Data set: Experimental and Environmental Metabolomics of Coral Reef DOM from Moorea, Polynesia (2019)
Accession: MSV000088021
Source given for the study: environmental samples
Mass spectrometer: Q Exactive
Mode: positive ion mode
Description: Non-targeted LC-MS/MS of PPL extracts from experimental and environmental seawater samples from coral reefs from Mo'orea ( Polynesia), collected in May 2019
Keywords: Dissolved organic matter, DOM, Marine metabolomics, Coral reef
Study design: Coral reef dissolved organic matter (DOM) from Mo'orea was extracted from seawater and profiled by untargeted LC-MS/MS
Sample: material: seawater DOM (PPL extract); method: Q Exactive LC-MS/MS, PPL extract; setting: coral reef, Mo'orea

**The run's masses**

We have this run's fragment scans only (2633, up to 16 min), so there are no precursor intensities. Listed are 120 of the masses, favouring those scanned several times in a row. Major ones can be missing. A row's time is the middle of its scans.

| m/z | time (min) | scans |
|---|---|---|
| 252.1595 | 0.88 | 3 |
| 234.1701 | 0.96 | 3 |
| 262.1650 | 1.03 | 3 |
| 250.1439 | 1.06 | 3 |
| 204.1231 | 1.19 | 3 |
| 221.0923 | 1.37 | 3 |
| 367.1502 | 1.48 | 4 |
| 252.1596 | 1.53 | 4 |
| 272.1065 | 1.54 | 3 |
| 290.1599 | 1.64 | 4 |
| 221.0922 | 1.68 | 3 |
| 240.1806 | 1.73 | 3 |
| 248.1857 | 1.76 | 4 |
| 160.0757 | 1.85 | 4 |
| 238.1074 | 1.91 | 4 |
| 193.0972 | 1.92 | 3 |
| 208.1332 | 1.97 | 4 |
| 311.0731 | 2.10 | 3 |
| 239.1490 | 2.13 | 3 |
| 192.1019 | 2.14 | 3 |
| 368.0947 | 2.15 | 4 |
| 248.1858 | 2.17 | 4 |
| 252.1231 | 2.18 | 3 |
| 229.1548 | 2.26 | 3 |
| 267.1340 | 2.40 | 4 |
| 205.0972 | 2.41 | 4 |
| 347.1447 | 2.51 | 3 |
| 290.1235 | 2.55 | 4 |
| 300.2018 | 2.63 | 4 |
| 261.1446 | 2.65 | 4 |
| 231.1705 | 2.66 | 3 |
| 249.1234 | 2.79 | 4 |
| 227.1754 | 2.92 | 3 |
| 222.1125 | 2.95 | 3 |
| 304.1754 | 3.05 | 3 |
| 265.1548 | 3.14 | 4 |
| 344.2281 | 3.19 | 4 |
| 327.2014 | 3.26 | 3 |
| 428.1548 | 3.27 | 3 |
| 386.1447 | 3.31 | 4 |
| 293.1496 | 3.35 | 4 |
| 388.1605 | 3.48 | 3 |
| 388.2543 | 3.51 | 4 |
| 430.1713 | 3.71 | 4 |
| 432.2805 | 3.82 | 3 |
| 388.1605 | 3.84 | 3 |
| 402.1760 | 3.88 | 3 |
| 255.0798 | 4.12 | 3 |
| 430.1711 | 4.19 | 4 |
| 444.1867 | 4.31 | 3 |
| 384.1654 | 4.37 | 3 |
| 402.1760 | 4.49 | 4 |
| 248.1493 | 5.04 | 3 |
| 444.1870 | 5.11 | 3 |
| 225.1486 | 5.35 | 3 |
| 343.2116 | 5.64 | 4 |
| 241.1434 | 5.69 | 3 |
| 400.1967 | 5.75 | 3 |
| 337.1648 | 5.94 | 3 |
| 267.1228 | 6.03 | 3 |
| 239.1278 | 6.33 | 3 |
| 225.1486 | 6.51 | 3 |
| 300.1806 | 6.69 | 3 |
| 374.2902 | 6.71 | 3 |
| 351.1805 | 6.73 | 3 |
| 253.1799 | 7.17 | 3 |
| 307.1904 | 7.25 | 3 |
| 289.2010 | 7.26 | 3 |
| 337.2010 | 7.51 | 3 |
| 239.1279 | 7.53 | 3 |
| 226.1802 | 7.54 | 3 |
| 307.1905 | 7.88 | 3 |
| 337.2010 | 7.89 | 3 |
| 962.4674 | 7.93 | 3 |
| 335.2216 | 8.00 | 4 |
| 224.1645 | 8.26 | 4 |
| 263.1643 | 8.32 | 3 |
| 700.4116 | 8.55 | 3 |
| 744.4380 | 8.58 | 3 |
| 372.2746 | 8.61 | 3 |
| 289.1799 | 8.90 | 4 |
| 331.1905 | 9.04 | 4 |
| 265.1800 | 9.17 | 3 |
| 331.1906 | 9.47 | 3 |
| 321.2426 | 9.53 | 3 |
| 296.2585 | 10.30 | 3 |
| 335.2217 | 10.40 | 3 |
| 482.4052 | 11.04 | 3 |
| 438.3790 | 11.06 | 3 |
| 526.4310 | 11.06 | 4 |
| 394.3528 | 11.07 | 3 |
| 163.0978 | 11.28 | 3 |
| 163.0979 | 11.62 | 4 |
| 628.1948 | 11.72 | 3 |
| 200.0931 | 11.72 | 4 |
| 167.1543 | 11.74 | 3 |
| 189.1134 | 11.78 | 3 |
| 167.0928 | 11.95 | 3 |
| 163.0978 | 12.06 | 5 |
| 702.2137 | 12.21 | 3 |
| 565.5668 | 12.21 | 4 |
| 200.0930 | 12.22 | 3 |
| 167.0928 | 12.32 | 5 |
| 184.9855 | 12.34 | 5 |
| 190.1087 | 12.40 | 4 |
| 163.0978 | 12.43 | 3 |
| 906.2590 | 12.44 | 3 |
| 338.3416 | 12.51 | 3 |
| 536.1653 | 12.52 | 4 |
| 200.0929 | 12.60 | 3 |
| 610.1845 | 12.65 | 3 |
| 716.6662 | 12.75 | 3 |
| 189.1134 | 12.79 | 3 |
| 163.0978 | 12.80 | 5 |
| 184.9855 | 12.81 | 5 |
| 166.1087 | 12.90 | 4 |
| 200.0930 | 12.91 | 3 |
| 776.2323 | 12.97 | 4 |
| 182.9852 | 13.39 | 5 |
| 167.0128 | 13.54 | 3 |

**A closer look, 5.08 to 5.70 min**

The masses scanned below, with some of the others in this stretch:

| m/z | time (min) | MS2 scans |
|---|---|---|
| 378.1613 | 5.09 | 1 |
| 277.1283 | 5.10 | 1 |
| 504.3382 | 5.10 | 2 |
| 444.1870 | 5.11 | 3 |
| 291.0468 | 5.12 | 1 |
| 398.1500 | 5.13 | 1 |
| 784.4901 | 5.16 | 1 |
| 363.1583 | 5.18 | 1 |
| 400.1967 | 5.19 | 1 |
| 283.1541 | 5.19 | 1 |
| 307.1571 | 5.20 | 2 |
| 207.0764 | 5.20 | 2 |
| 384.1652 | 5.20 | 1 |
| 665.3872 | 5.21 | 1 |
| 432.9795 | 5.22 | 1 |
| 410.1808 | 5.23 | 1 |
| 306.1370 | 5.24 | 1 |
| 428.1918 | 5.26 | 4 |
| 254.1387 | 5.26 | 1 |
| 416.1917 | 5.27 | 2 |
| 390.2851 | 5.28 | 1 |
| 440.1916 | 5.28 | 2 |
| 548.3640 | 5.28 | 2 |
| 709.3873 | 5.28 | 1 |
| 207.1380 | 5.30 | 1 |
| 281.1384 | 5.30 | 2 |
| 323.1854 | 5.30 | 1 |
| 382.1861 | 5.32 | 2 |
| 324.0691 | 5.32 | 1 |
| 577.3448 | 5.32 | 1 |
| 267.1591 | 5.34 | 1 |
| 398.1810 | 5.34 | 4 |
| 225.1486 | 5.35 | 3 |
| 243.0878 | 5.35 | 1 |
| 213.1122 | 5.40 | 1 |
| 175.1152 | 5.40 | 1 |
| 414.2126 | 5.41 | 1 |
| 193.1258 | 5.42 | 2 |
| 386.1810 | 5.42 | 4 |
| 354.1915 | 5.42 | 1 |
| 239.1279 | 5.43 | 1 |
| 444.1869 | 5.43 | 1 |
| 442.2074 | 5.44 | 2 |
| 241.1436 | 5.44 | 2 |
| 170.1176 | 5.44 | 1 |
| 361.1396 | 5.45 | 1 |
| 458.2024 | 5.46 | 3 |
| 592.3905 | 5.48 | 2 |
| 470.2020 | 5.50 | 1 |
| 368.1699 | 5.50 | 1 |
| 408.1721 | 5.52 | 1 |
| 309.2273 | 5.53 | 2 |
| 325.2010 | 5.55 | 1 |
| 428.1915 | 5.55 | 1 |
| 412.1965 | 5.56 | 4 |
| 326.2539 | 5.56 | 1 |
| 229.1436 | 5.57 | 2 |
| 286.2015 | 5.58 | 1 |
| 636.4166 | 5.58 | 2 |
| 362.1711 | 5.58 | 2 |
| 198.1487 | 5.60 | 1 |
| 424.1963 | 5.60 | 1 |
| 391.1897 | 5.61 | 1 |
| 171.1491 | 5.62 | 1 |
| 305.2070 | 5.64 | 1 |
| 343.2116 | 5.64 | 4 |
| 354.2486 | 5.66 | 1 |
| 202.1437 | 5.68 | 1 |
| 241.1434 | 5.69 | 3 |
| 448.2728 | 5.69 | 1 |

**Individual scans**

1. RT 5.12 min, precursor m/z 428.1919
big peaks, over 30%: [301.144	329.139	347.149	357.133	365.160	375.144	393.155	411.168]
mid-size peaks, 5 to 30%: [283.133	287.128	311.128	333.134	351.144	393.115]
Ion formula C20H30NO9+; adduct and structure open. (p = 1.00).
Fragment ions:
  393.155 = C20H25O8+
  375.144 = C20H23O7+
  365.160 = C19H25O7+
  357.133 = C20H21O6+
  351.144 = C18H23O7+
  347.149 = C19H23O6+
  333.134 = C18H21O6+
  329.139 = C19H21O5+
  311.128 = C19H19O4+
  301.144 = C18H21O4+
  287.128 = C17H19O4+
  283.133 = C18H19O3+

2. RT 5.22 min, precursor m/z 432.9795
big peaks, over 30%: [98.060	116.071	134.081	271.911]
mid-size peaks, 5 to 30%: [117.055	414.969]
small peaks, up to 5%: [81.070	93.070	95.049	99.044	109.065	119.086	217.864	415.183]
Low-mass fragments fit 134.081 C5H12NO3+, 117.055 C5H9O3+, 116.071 C5H10NO2+, 98.060 C5H8NO+.

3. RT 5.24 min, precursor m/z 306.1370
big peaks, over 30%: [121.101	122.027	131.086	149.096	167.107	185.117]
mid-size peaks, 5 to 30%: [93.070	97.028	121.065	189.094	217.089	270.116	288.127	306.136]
Ion C13H24NO5S+, likely [M+H]+ of C13H23NO5S; structure open. (p = 0.88). Class: Carboxylic acids and derivatives.
Fragment ions:
  306.136 = C13H24NO5S+ (precursor)
  288.127 = C13H22NO4S+
  270.116 = C13H20NO3S+
  217.089 = C10H17O3S+
  189.094 = C9H17O2S+
  185.117 = C10H17O3+
  167.107 = C10H15O2+
  149.096 = C10H13O+
  131.086 = C10H11+
  122.027 = C3H8NO2S+
  121.101 = C9H13+
  121.065 = C8H9O+
  97.028 = C5H5O2+
  93.070 = C7H9+

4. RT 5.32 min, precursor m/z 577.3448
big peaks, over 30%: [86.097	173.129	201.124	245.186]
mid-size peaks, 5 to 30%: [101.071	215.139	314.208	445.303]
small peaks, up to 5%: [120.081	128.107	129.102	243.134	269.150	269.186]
Ion C26H49N4O10+, likely [M+H]+ of C26H48N4O10; structure open. (p = 0.94).
Fragment ions:
  445.303 = C21H41N4O6+
  314.208 = C15H28N3O4+
  245.186 = C12H25N2O3+
  243.134 = C11H19N2O4+
  215.139 = C10H19N2O3+
  201.124 = C9H17N2O3+
  173.129 = C8H17N2O2+
  120.081 = C8H10N+
  101.071 = C4H9N2O+
  86.097 = C5H12N+

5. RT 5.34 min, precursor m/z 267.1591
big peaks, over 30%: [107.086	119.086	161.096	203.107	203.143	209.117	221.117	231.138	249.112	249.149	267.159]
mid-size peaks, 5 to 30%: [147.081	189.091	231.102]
Ion formula C15H23O4+; adduct and structure open. (p = 1.00).
Candidates, with the chance of each:
  Dihydroartemisinin, CC1CCC2C(C)C(O)OC3OC4(C)CCC1C32OO4 as [M+H-H2O]+: 5%
  CC1=COC2OC3(C)CCC4C(C)CCC1C24OO3 as [M+H]+: 5%
  something else: 90%
Fragment ions:
  267.159 = C15H23O4+ (precursor)
  249.149 = C15H21O3+
  231.138 = C15H19O2+
  221.117 = C13H17O3+
  209.117 = C12H17O3+
  203.143 = C14H19O+
  203.107 = C13H15O2+
  189.091 = C12H13O2+
  161.096 = C11H13O+
  147.081 = C10H11O+
  119.086 = C9H11+
  107.086 = C8H11+

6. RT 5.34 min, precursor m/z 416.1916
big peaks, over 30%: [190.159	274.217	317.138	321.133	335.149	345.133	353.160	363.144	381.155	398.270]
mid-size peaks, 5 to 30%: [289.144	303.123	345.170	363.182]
Ion formula C19H30NO9+; adduct and structure open. (p = 0.97).
Fragment ions:
  381.155 = C19H25O8+
  363.144 = C19H23O7+
  353.160 = C18H25O7+
  345.133 = C19H21O6+
  335.149 = C18H23O6+
  321.133 = C17H21O6+
  317.138 = C18H21O5+
  303.123 = C17H19O5+
  289.144 = C17H21O4+
  190.159 = C13H20N+

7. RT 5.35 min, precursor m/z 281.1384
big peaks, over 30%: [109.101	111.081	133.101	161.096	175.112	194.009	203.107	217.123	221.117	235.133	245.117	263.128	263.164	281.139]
Ion formula C15H21O5+; adduct and structure open. (p = 1.00).
Fragment ions:
  281.139 = C15H21O5+ (precursor)
  263.128 = C15H19O4+
  245.117 = C15H17O3+
  235.133 = C14H19O3+
  221.117 = C13H17O3+
  217.123 = C14H17O2+
  203.107 = C13H15O2+
  175.112 = C12H15O+
  161.096 = C11H13O+
  133.101 = C10H13+
  111.081 = C7H11O+
  109.101 = C8H13+

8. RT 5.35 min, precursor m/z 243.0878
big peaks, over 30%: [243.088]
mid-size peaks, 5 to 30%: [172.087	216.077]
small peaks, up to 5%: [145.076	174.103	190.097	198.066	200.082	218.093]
Level 2: lumichrome | C12H10N4O2 | [M+H]+ | Cc1cc2nc3nc(O)nc(O)c3nc2cc1C.
Fragment ions:
  243.088 = C12H11N4O2+ (precursor)
  216.077 = C11H10N3O2+
  200.082 = C11H10N3O+
  198.066 = C11H8N3O+
  172.087 = C10H10N3+

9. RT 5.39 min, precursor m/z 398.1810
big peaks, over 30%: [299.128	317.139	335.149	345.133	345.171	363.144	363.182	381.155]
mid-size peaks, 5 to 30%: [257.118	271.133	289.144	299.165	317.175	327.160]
Ion C19H28NO8+, likely [M+NH4]+ of C19H24O8; structure open. (p = 0.98).
Fragment ions:
  381.155 = C19H25O8+
  363.144 = C19H23O7+
  345.133 = C19H21O6+
  335.149 = C18H23O6+
  317.139 = C18H21O5+
  299.128 = C18H19O4+
  289.144 = C17H21O4+
  271.133 = C17H19O3+
  257.118 = C16H17O3+

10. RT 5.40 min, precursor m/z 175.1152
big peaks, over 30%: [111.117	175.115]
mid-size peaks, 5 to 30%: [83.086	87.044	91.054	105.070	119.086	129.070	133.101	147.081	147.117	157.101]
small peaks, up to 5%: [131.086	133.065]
Tentative composition C9H19OS+.

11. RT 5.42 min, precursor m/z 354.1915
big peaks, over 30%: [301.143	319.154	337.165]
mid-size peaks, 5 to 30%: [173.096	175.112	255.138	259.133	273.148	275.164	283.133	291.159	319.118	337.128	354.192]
Ion formula C18H28NO6+; adduct and structure open. (p = 1.00).
Fragment ions:
  354.192 = C18H28NO6+ (precursor)
  337.165 = C18H25O6+
  319.154 = C18H23O5+
  301.143 = C18H21O4+
  291.159 = C17H23O4+
  283.133 = C18H19O3+
  275.164 = C17H23O3+
  273.148 = C17H21O3+
  259.133 = C16H19O3+
  255.138 = C17H19O2+
  175.112 = C12H15O+
  173.096 = C12H13O+

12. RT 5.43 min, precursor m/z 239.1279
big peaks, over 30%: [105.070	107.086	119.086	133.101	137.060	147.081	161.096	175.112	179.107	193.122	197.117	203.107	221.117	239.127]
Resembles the [M+H-H2O]+ spectrum of artemisinin (CC1CCC2C(C)C(=O)OC3OC4(C)CCC1C32OO4, m/z 265.1434); the precursor differs by -C2H2. That gives C13H19O4+. The formula is firmer than the structure.
Fragment ions:
  239.127 = C13H19O4+ (precursor)
  221.117 = C13H17O3+
  203.107 = C13H15O2+
  193.122 = C12H17O2+
  179.107 = C11H15O2+
  175.112 = C12H15O+
  161.096 = C11H13O+
  147.081 = C10H11O+
  133.101 = C10H13+
  119.086 = C9H11+
  107.086 = C8H11+
  105.070 = C8H9+

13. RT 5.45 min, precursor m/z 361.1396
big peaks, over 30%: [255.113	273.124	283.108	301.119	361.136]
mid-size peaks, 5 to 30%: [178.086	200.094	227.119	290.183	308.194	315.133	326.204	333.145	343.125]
Ion C18H21N2O6+, likely [M+H]+ of C18H20N2O6; structure open. (p = 0.93).
Candidates for C18H20N2O6 [M+H]+, with the chance of each:
  CC1=C(CCC(=O)O)C(=Cc2[nH]c(C=O)c(C)c2CCC(=O)O)NC1=O (in silico): 9%
  Cc1c(-c2[nH]c(C=O)c(CCC(=O)O)c2C)[nH]c(C=O)c1CCC(=O)O (in silico): 3%
  Cc1c(C=O)[nH]c(-c2[nH]c(C=O)c(C)c2CCC(=O)O)c1CCC(=O)O (in silico): 3%
  something else: 85%
Fragment ions:
  361.136 = C18H21N2O6+ (precursor)
  333.145 = C17H21N2O5+
  301.119 = C16H17N2O4+
  283.108 = C16H15N2O3+
  273.124 = C15H17N2O3+
  255.113 = C15H15N2O2+
  227.119 = C14H15N2O+
  178.086 = C10H12NO2+

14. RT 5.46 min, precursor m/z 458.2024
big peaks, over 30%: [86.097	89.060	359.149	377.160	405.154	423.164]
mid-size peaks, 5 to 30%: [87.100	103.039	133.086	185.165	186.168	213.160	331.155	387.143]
Ion formula C21H32NO10+; adduct and structure open. (p = 0.99).
Fragment ions:
  423.164 = C21H27O9+
  405.154 = C21H25O8+
  387.143 = C21H23O7+
  377.160 = C20H25O7+
  359.149 = C20H23O6+
  331.155 = C19H23O5+
  133.086 = C6H13O3+
  103.039 = C4H7O3+
  89.060 = C4H9O2+

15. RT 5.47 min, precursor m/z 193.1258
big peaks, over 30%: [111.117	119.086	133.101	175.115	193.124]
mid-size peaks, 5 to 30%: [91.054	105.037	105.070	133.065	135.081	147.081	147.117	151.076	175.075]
Ion C9H21O2S+, likely [M+H]+ of C9H20O2S; structure open.

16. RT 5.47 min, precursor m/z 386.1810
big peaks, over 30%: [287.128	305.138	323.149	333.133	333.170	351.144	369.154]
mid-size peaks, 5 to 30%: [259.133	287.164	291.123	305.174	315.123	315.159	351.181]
Ion C18H28NO8+, likely [M+NH4]+ of C18H24O8; structure open. (p = 0.97).
Fragment ions:
  369.154 = C18H25O8+
  351.144 = C18H23O7+
  333.133 = C18H21O6+
  323.149 = C17H23O6+
  315.123 = C18H19O5+
  305.138 = C17H21O5+
  291.123 = C16H19O5+
  287.128 = C17H19O4+
  259.133 = C16H19O3+

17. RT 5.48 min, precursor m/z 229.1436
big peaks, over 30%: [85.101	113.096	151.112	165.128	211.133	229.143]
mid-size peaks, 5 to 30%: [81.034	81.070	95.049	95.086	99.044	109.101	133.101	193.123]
Ion formula C12H21O4+; adduct and structure open. May be an in-source fragment. (p = 1.00).
Fragment ions:
  229.143 = C12H21O4+ (precursor)
  211.133 = C12H19O3+
  193.123 = C12H17O2+
  165.128 = C11H17O+
  151.112 = C10H15O+
  133.101 = C10H13+
  113.096 = C7H13O+
  109.101 = C8H13+
  99.044 = C5H7O2+
  95.086 = C7H11+
  95.049 = C6H7O+
  85.101 = C6H13+
  81.070 = C6H9+
  81.034 = C5H5O+

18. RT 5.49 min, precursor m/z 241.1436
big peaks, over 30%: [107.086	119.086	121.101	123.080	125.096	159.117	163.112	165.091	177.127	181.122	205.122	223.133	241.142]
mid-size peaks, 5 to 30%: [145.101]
Ion formula C13H21O4+; adduct and structure open. (p = 1.00).
Fragment ions:
  241.142 = C13H21O4+ (precursor)
  223.133 = C13H19O3+
  205.122 = C13H17O2+
  181.122 = C11H17O2+
  177.127 = C12H17O+
  165.091 = C10H13O2+
  163.112 = C11H15O+
  159.117 = C12H15+
  145.101 = C11H13+
  125.096 = C8H13O+
  123.080 = C8H11O+
  121.101 = C9H13+
  119.086 = C9H11+
  107.086 = C8H11+

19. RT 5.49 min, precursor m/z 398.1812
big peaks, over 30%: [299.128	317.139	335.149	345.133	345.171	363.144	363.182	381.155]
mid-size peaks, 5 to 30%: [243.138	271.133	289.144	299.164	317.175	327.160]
Ion C19H28NO8+, likely [M+NH4]+ of C19H24O8; structure open. (p = 0.97).
Fragment ions:
  381.155 = C19H25O8+
  363.144 = C19H23O7+
  345.133 = C19H21O6+
  335.149 = C18H23O6+
  317.139 = C18H21O5+
  299.128 = C18H19O4+
  289.144 = C17H21O4+
  271.133 = C17H19O3+
  243.138 = C16H19O2+

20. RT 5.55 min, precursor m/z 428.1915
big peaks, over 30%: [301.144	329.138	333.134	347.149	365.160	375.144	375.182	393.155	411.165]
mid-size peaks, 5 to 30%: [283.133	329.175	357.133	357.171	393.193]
Ion C20H30NO9+, likely [M+NH4]+ of C20H26O9; structure open. (p = 0.98).
Fragment ions:
  411.165 = C20H27O9+
  393.155 = C20H25O8+
  375.144 = C20H23O7+
  365.160 = C19H25O7+
  357.133 = C20H21O6+
  347.149 = C19H23O6+
  333.134 = C18H21O6+
  329.138 = C19H21O5+
  301.144 = C18H21O4+
  283.133 = C18H19O3+

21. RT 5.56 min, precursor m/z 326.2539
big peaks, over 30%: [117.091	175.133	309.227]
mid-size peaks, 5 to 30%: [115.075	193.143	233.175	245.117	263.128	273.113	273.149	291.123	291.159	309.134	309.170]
Ion C15H36NO6+, likely [M+NH4]+ of C15H32O6; structure open. (p = 0.99). Class: Organooxygen compounds.
Fragment ions:
  309.227 = C15H33O6+
  233.175 = C12H25O4+
  193.143 = C9H21O4+
  175.133 = C9H19O3+
  117.091 = C6H13O2+
  115.075 = C6H11O2+

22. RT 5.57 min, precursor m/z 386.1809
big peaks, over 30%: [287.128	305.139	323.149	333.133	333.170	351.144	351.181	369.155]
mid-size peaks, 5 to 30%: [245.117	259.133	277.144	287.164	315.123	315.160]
Ion C18H28NO8+, likely [M+NH4]+ of C18H24O8; structure open. (p = 0.97).
Fragment ions:
  369.155 = C18H25O8+
  351.144 = C18H23O7+
  333.133 = C18H21O6+
  323.149 = C17H23O6+
  315.123 = C18H19O5+
  305.139 = C17H21O5+
  287.128 = C17H19O4+
  277.144 = C16H21O4+
  259.133 = C16H19O3+
  245.117 = C15H17O3+

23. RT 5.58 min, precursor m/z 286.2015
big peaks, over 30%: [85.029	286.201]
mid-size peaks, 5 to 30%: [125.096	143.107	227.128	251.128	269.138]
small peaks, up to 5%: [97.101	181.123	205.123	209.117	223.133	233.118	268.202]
Level 3: CAR 8:1 | C15H27NO4 | [M+H]+.
Fragment ions:
  286.201 = C15H28NO4+ (precursor)
  227.128 = C12H19O4+
  143.107 = C8H15O2+
  125.096 = C8H13O+
  85.029 = C4H5O2+

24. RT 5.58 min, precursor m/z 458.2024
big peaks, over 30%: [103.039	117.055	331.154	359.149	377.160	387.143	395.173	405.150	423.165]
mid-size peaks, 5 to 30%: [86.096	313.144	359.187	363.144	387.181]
Ion formula C21H32NO10+; adduct and structure open. (p = 1.00).
Fragment ions:
  423.165 = C21H27O9+
  387.143 = C21H23O7+
  377.160 = C20H25O7+
  363.144 = C19H23O7+
  359.149 = C20H23O6+
  331.154 = C19H23O5+
  313.144 = C19H21O4+
  117.055 = C5H9O3+
  103.039 = C4H7O3+

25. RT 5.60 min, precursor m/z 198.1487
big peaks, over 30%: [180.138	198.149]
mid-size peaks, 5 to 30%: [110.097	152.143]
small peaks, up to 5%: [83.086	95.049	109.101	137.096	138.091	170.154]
Ion formula C11H20NO2+; adduct and structure open. (p = 1.00).
Fragment ions:
  198.149 = C11H20NO2+ (precursor)
  180.138 = C11H18NO+
  152.143 = C10H18N+
  138.091 = C8H12NO+
  137.096 = C9H13O+
  110.097 = C7H12N+
  109.101 = C8H13+

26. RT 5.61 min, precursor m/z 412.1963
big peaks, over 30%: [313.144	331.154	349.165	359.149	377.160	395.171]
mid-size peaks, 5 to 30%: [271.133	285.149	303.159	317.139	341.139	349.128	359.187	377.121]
Ion C20H30NO8+, likely [M+NH4]+ of C20H26O8; structure open. (p = 0.98).
Fragment ions:
  395.171 = C20H27O8+
  377.160 = C20H25O7+
  359.149 = C20H23O6+
  349.165 = C19H25O6+
  349.128 = C18H21O7+
  341.139 = C20H21O5+
  331.154 = C19H23O5+
  317.139 = C18H21O5+
  313.144 = C19H21O4+
  303.159 = C18H23O4+
  285.149 = C18H21O3+
  271.133 = C17H19O3+

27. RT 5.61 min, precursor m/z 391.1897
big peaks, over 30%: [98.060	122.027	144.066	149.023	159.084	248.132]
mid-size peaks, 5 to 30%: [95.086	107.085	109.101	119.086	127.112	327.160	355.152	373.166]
Ranked ion formulas (unconfirmed): C17H31N2O6S+ 0.54. Assuming C17H31N2O6S+: fragment formulas: 248.132 C11H22NO3S+, 159.084 C8H15OS+, 149.023 C8H5O3+, 144.066 C6H10NO3+, 127.112 C8H15O+, 122.027 C3H8NO2S+, 119.086 C9H11+, 109.101 C8H13+, 107.085 C8H11+, 98.060 C5H8NO+, 95.086 C7H11+.

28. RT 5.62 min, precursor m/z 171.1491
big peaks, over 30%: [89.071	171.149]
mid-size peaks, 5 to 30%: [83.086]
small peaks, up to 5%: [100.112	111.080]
Ion C9H19N2O+, likely [M+H]+ of C9H18N2O; structure open. (p = 0.93).
Candidates for C9H18N2O [M+H]+, with the chance of each:
  2-amino-N-cyclohexylpropanamide, CC(N)C(=O)NC1CCCCC1: 8%
  2-(methylamino)-N-(1-methylcyclopentyl)acetamide, CNCC(=O)NC1(C)CCCC1: 4%
  1-Cyclohexyl-3-ethylurea, CCNC(=O)NC1CCCCC1: 4%
  something else: 84%
Fragment ions:
  171.149 = C9H19N2O+ (precursor)
  100.112 = C6H14N+
  89.071 = C3H9N2O+
  83.086 = C6H11+

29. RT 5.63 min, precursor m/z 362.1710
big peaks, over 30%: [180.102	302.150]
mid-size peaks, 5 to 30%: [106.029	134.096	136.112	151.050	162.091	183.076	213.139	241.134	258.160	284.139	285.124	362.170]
Tentative composition C18H24N3O5+. (p = 0.64).
Fragment ions:
  362.170 = C18H24N3O5+ (precursor)
  302.150 = C16H20N3O3+
  285.124 = C16H17N2O3+
  284.139 = C16H18N3O2+
  258.160 = C15H20N3O+
  241.134 = C15H17N2O+
  213.139 = C14H17N2+
  183.076 = C8H11N2O3+
  180.102 = C10H14NO2+
  162.091 = C10H12NO+
  151.050 = C7H7N2O2+
  136.112 = C9H14N+
  134.096 = C9H12N+
  106.029 = C6H4NO+

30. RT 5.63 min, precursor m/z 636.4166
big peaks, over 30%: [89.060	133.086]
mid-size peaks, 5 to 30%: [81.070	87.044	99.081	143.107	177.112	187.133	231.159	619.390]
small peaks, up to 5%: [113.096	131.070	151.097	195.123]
Ion C28H62NO14+, likely [M+NH4]+ of C28H58O14; structure open. (p = 0.99).
Fragment ions:
  619.390 = C28H59O14+
  231.159 = C12H23O4+
  195.123 = C8H19O5+
  187.133 = C10H19O3+
  177.112 = C8H17O4+
  143.107 = C8H15O2+
  133.086 = C6H13O3+
  131.070 = C6H11O3+
  113.096 = C7H13O+
  99.081 = C6H11O+
  89.060 = C4H9O2+
  87.044 = C4H7O2+
  81.070 = C6H9+

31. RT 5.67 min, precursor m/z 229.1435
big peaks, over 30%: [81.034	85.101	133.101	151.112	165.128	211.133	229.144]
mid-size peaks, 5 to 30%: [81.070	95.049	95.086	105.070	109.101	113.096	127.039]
Ion C12H21O4+, likely [M+H]+ of C12H20O4; structure open. (p = 0.88).
Fragment ions:
  229.144 = C12H21O4+ (precursor)
  211.133 = C12H19O3+
  165.128 = C11H17O+
  151.112 = C10H15O+
  133.101 = C10H13+
  127.039 = C6H7O3+
  113.096 = C7H13O+
  109.101 = C8H13+
  105.070 = C8H9+
  95.086 = C7H11+
  95.049 = C6H7O+
  85.101 = C6H13+
  81.070 = C6H9+
  81.034 = C5H5O+

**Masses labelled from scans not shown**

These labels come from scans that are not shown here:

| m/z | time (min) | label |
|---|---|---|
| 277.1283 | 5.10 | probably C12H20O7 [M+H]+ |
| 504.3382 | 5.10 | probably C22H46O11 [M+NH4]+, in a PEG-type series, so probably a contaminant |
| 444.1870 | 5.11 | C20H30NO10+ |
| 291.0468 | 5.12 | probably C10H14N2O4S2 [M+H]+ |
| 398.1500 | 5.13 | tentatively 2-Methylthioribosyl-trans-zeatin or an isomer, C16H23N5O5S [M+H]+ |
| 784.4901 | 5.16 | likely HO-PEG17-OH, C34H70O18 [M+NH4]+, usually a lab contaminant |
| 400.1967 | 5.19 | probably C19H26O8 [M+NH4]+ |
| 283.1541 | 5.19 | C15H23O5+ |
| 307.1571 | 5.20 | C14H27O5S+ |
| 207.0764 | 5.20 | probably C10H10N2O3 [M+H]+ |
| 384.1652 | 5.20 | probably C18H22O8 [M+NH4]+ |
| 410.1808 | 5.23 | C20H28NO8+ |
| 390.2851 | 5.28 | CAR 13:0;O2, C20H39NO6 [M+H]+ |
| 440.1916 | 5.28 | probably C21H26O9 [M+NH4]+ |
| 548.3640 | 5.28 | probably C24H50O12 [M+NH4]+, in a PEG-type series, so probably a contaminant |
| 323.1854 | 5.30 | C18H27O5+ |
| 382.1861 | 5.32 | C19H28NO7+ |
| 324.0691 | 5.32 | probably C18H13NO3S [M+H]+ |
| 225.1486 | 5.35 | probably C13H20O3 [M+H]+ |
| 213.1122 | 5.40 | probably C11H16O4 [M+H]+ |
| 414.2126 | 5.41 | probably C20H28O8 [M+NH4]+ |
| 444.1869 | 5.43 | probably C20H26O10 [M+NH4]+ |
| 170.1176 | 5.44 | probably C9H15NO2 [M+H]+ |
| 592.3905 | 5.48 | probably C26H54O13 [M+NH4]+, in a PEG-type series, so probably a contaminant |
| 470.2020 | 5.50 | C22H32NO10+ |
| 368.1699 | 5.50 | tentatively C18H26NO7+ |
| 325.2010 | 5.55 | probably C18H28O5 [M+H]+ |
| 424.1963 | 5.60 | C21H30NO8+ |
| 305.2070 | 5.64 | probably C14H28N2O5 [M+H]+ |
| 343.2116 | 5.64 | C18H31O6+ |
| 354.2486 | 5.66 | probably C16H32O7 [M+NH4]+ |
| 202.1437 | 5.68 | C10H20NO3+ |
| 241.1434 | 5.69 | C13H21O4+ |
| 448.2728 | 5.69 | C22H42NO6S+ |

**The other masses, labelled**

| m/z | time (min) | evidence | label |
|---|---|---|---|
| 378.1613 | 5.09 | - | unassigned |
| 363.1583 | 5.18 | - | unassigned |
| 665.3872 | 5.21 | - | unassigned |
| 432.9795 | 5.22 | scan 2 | unassigned |
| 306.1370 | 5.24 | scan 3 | probably C13H23NO5S [M+H]+ |
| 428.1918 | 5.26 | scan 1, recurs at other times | C20H30NO9+ (perhaps background, or a peak's tail) |
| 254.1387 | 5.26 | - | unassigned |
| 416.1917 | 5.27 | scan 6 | C19H30NO9+ |
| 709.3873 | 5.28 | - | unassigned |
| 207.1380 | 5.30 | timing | probably [M+H-H2O]+ of the molecule that gives 225.1486 (C13H20O3) |
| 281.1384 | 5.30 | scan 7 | C15H21O5+ |
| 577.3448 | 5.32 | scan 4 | probably C26H48N4O10 [M+H]+ |
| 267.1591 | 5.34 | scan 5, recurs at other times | C15H23O4+ (perhaps background, or a peak's tail) |
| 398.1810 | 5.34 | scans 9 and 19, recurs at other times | probably C19H24O8 [M+NH4]+ (perhaps background, or a peak's tail) |
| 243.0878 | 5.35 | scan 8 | putatively lumichrome, C12H10N4O2 [M+H]+ |
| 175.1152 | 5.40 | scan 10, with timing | probably [M+H-H2O]+ of the molecule that gives 193.1258 (C9H20O2S) |
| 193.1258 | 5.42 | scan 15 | probably C9H20O2S [M+H]+ |
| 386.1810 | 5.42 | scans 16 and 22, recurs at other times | probably C18H24O8 [M+NH4]+ (perhaps background, or a peak's tail) |
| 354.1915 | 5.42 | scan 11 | C18H28NO6+ |
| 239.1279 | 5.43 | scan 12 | C13H19O4+ |
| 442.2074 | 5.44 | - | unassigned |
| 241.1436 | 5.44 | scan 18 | C13H21O4+ |
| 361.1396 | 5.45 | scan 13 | probably C18H20N2O6 [M+H]+ |
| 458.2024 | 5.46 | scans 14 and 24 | C21H32NO10+ |
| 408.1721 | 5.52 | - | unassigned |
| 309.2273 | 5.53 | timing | probably [M+H]+ of the molecule that gives 326.2539 (C15H32O6) |
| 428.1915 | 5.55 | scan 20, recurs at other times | probably C20H26O9 [M+NH4]+ (perhaps background, or a peak's tail) |
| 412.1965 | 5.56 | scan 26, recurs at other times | probably C20H26O8 [M+NH4]+ (perhaps background, or a peak's tail) |
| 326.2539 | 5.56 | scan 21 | probably C15H32O6 [M+NH4]+ |
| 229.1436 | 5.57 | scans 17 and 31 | probably C12H20O4 [M+H]+ |
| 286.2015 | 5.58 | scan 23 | CAR 8:1, C15H27NO4 [M+H]+ |
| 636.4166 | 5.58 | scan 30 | probably C28H58O14 [M+NH4]+, in a PEG-type series, so probably a contaminant |
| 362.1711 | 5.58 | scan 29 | tentatively C18H24N3O5+ |
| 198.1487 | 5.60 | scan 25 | C11H20NO2+ |
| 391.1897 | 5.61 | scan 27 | unassigned |
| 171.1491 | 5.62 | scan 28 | probably C9H18N2O [M+H]+ |

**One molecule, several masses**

- At 5.35 min, 2 masses probably come from one molecule, C13H20O3: 225.1486 [M+H]+ and 207.1380 [M+H-H2O]+.
- At 5.42 min, 2 masses probably come from one molecule, C9H20O2S: 193.1258 [M+H]+ and 175.1152 [M+H-H2O]+.
- At 5.56 min, 2 masses probably come from one molecule, C15H32O6: 326.2539 [M+NH4]+ and 309.2273 [M+H]+.